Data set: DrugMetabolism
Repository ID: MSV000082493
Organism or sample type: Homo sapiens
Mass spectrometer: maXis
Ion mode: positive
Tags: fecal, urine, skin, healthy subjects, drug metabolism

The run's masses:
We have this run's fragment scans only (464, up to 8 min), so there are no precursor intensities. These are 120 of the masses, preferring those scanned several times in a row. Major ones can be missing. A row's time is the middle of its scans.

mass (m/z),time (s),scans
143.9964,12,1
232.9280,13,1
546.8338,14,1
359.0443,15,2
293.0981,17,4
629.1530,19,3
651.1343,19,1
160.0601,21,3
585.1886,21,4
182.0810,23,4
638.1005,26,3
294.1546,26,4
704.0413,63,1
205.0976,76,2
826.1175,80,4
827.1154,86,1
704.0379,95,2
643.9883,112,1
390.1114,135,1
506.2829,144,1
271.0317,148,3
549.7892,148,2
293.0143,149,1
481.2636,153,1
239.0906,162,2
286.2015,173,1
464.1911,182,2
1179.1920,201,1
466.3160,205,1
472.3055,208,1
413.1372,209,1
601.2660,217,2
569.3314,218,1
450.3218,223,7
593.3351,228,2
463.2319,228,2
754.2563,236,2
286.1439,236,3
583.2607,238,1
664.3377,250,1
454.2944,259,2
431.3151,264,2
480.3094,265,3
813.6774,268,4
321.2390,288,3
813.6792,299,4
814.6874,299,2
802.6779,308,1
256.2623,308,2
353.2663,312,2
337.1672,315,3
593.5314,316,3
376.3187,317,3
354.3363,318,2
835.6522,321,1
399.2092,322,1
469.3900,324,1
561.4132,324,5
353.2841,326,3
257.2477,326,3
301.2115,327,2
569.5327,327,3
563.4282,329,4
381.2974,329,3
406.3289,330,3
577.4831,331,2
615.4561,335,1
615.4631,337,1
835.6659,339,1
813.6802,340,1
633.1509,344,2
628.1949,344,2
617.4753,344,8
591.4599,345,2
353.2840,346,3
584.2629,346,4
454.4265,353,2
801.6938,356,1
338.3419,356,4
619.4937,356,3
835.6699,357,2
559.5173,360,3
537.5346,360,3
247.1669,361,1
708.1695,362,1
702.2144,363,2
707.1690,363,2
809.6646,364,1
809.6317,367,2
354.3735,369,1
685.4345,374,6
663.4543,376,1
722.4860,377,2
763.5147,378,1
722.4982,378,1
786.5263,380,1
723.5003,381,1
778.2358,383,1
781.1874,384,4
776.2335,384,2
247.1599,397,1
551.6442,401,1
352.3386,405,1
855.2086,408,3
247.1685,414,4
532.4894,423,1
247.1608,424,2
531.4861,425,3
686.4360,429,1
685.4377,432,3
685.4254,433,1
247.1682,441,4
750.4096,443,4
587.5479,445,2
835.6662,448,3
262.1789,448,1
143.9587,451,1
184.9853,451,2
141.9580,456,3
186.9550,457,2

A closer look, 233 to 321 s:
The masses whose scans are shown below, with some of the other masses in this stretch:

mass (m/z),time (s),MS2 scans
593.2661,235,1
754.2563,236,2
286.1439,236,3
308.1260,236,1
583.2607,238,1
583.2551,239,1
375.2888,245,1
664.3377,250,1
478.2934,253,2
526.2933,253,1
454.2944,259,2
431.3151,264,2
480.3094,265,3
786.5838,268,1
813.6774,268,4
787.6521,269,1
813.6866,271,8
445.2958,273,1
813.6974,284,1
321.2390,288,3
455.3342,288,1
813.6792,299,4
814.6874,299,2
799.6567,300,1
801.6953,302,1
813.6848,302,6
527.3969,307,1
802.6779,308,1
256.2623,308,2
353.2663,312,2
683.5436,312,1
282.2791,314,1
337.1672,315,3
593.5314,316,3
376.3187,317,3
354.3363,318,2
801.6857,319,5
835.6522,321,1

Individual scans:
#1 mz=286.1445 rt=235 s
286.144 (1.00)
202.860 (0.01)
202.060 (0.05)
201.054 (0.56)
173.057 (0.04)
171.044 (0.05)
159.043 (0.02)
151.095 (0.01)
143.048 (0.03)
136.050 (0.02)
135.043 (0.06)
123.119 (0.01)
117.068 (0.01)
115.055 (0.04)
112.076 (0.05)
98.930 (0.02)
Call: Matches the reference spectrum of Piperine. Formula C17H19NO3, ion [M+H]+, structure O=C(C=CC=Cc1ccc2c(c1)OCO2)N1CCCCC1. Class: Alkaloids and derivatives.
Peak formulas, by exact mass:
  112.076 C6H10NO+ from *C(=O)N1CCCCC1
  115.055 C9H7+
  135.043 C8H7O2+
  143.048 C10H7O+
  159.043 C10H7O2+
  171.044 C11H7O2+
  173.057 C11H9O2+ from *C=CC=Cc1ccc2c(c1)OCO2
  201.054 C12H9O3+ from *C(=O)C=CC=Cc1ccc2c(c1)OCO2
  286.144 precursor

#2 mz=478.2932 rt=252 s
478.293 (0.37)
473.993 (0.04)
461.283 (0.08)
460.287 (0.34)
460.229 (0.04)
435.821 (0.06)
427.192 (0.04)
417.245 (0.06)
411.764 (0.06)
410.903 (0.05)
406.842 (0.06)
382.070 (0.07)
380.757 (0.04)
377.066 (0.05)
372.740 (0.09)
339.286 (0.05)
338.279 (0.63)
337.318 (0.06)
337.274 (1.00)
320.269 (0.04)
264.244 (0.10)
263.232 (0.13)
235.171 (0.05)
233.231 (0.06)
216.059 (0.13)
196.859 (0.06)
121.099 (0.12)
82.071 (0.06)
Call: Fragments are those of a lysophosphatidylethanolamine. Mass fits LPE 18:2, C23H44NO7P, as [M+H]+.
Peak formulas, by exact mass:
  121.099 C9H13+
  337.274 C21H37O3+
  338.279 C17H41NO3P+
  339.286 C21H39O3+
  478.293 precursor

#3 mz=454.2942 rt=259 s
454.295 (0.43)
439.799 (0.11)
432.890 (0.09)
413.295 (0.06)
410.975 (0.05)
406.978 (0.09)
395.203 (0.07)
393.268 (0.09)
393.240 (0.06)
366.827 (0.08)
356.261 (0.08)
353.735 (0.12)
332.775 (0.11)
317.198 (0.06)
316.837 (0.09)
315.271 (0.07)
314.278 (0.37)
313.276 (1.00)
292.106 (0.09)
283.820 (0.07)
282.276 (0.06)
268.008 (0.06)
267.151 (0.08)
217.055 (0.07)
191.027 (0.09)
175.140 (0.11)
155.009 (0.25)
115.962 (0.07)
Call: Lipid: LPE 16:0 (C21H44NO7P, [M+H]+).
Peak formulas, by exact mass:
  155.009 C3H8O5P+
  282.276 C18H36NO+
  393.240 C19H38O6P+ (loss of C2H7NO)
  454.295 precursor

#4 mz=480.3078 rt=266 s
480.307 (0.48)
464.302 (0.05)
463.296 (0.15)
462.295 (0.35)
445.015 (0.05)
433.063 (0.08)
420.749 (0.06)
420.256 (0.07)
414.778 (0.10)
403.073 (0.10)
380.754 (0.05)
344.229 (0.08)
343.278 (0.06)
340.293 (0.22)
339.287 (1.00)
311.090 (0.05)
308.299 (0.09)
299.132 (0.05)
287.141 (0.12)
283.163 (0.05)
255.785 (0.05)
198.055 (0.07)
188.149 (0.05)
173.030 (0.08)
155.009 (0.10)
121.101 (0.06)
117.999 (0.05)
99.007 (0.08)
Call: LPE 18:1, C23H46NO7P, [M+H]+; lysophosphatidylethanolamine by its class-specific fragments. The chain is known only by its carbons and double bonds.
Peak formulas, by exact mass:
  99.007 C4H3O3+
  121.101 C9H13+
  155.009 C3H8O5P+
  283.163 C12H28O5P+
  339.287 C21H39O3+
  462.295 C23H45NO6P+ (loss of H2O)
  480.307 precursor

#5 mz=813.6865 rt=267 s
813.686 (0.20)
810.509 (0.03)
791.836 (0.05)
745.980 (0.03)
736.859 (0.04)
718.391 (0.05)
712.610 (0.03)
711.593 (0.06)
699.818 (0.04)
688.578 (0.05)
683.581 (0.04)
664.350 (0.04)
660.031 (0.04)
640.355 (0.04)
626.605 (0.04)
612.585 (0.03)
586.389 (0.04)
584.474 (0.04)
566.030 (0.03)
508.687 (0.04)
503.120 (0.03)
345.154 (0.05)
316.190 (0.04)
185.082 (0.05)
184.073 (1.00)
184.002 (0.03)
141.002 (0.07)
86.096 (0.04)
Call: SM 42:2;O2, C47H93N2O6P, [M+H]+; sphingomyelin by its class-specific fragments. Sum composition; the individual chains are not resolved.
Peak formulas, by exact mass:
  86.096 C5H12N+
  813.686 precursor

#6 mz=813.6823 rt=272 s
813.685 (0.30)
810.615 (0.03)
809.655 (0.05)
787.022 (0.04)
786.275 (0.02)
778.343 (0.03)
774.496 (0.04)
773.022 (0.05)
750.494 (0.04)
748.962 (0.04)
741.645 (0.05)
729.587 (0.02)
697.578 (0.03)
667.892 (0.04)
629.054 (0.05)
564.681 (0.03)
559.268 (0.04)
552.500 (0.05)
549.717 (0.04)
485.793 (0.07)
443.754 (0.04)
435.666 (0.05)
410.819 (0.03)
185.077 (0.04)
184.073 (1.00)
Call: SM 42:2;O2, C47H93N2O6P, [M+H]+; sphingomyelin by its class-specific fragments. Sum composition; the individual chains are not resolved.
Peak formulas, by exact mass:
  184.073 C5H15NO4P+
  813.685 precursor

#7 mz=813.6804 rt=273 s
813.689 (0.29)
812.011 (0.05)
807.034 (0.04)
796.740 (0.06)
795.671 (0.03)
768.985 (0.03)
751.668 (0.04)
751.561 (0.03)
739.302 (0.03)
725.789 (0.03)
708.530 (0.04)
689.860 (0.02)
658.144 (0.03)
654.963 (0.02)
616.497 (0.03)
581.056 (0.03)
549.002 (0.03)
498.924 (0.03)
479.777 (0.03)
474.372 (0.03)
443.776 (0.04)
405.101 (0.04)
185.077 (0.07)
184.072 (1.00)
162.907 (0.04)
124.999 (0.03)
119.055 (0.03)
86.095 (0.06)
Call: sphingomyelin; SM 42:2;O2; C47H93N2O6P; [M+H]+.
Peak formulas, by exact mass:
  86.095 C5H12N+
  184.072 C5H15NO4P+
  813.689 precursor

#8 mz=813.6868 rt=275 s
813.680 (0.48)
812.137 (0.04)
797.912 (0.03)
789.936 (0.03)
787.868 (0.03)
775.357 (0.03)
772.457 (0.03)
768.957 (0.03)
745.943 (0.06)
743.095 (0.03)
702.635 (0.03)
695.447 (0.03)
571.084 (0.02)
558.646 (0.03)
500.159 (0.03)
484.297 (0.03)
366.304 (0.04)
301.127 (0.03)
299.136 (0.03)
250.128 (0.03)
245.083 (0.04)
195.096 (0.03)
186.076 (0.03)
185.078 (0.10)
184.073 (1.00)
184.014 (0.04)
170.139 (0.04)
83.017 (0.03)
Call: Fragments are those of a sphingomyelin. Mass fits SM 42:2;O2, C47H93N2O6P, as [M+H]+. Only the total of carbons and double bonds is known.

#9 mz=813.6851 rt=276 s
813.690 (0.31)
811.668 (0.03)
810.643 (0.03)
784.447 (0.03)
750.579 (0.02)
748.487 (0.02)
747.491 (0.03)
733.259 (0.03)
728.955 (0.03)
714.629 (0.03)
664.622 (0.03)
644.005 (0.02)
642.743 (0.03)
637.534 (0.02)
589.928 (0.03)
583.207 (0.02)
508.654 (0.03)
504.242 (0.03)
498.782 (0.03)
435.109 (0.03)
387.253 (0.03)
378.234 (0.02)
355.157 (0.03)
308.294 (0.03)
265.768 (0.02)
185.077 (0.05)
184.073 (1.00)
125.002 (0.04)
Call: Level 3: SM 42:2;O2 | C47H93N2O6P | [M+H]+.
Peak formulas, by exact mass:
  184.073 C5H15NO4P+
  813.690 precursor

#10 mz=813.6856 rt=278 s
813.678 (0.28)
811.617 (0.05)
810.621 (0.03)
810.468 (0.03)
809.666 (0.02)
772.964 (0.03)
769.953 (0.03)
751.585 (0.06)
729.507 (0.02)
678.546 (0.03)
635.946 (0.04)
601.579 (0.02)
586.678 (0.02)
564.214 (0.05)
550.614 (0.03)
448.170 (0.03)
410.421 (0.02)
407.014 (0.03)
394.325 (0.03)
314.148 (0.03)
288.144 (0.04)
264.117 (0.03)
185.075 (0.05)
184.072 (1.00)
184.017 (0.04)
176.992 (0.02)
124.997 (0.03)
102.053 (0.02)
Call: Level 3: SM 42:2;O2 | C47H93N2O6P | [M+H]+.
Peak formulas, by exact mass:
  184.072 C5H15NO4P+
  813.678 precursor

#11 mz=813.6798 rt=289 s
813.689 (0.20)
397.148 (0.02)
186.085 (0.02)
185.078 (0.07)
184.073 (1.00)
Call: Level 3: SM 42:2;O2 | C47H93N2O6P | [M+H]+.

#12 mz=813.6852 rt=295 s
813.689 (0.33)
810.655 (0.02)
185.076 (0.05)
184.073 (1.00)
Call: Lipid: SM 42:2;O2 (C47H93N2O6P, [M+H]+).

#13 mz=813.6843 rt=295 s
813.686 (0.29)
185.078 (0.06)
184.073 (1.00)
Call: Fragments are those of a sphingomyelin. Mass fits SM 42:2;O2, C47H93N2O6P, as [M+H]+.

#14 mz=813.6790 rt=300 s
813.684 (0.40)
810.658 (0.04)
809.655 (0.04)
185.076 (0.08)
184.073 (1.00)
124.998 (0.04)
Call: [M+H]+ of SM 42:2;O2, C47H93N2O6P (rule-based lipid annotation).
Peak formulas, by exact mass:
  184.073 C5H15NO4P+
  813.684 precursor

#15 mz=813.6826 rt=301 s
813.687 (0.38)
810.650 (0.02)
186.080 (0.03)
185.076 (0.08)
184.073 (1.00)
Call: Fragments are those of a sphingomyelin. Mass fits SM 42:2;O2, C47H93N2O6P, as [M+H]+. Sum composition; the individual chains are not resolved.

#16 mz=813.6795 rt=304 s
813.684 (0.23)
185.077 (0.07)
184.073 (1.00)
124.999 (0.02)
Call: Level 3: SM 42:2;O2 | C47H93N2O6P | [M+H]+.
Peak formulas, by exact mass:
  184.073 C5H15NO4P+
  813.684 precursor

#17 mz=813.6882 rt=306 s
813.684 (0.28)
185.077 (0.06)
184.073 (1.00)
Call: Fragments are those of a sphingomyelin. Mass fits SM 42:2;O2, C47H93N2O6P, as [M+H]+.

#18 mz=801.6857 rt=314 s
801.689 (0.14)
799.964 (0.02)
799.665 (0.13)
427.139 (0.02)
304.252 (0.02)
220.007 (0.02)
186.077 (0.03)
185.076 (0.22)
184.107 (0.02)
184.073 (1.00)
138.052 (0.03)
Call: sphingomyelin; SM 41:1;O2; C46H93N2O6P; [M+H]+.
Peak formulas, by exact mass:
  184.073 C5H15NO4P+
  801.689 precursor

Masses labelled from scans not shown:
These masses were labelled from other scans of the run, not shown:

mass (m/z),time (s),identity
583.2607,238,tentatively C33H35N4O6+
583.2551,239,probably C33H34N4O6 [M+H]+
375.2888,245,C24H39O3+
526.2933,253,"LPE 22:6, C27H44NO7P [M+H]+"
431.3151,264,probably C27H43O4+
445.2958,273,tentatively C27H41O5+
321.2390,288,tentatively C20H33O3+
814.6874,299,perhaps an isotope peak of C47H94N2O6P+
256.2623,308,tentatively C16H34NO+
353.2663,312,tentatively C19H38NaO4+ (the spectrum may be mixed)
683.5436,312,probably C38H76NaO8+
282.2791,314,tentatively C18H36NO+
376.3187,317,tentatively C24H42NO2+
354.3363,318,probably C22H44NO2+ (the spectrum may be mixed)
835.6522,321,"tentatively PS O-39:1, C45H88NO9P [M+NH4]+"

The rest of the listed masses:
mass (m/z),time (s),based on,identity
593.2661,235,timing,probably [2M+Na]+ of the molecule that gives 286.1439 (putatively Piperine)
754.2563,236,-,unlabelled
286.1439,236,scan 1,"putatively Piperine, C17H19NO3 [M+H]+"
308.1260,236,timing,probably [M+Na]+ of the molecule that gives 286.1439 (putatively Piperine)
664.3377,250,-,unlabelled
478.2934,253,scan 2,"LPE 18:2, C23H44NO7P [M+H]+"
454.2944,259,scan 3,"LPE 16:0, C21H44NO7P [M+H]+"
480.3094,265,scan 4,"LPE 18:1, C23H46NO7P [M+H]+"
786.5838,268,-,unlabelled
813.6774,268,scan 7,"SM 42:2;O2, C47H93N2O6P [M+H]+"
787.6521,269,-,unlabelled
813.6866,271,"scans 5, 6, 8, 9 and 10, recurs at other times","SM 42:2;O2, C47H93N2O6P [M+H]+ (perhaps background, or a peak's tail)"
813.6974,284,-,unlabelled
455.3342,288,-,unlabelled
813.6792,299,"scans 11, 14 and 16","SM 42:2;O2, C47H93N2O6P [M+H]+"
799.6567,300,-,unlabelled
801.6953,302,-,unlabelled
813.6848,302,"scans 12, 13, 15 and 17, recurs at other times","SM 42:2;O2, C47H93N2O6P [M+H]+ (perhaps background, or a peak's tail)"
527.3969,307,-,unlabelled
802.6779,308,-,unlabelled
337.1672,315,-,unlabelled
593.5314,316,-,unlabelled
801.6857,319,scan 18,"SM 41:1;O2, C46H93N2O6P [M+H]+"

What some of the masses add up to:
- At 236 s, 3 masses probably come from one molecule, putatively Piperine (C17H19NO3): 286.1439 [M+H]+, 308.1260 [M+Na]+ and 593.2661 [2M+Na]+.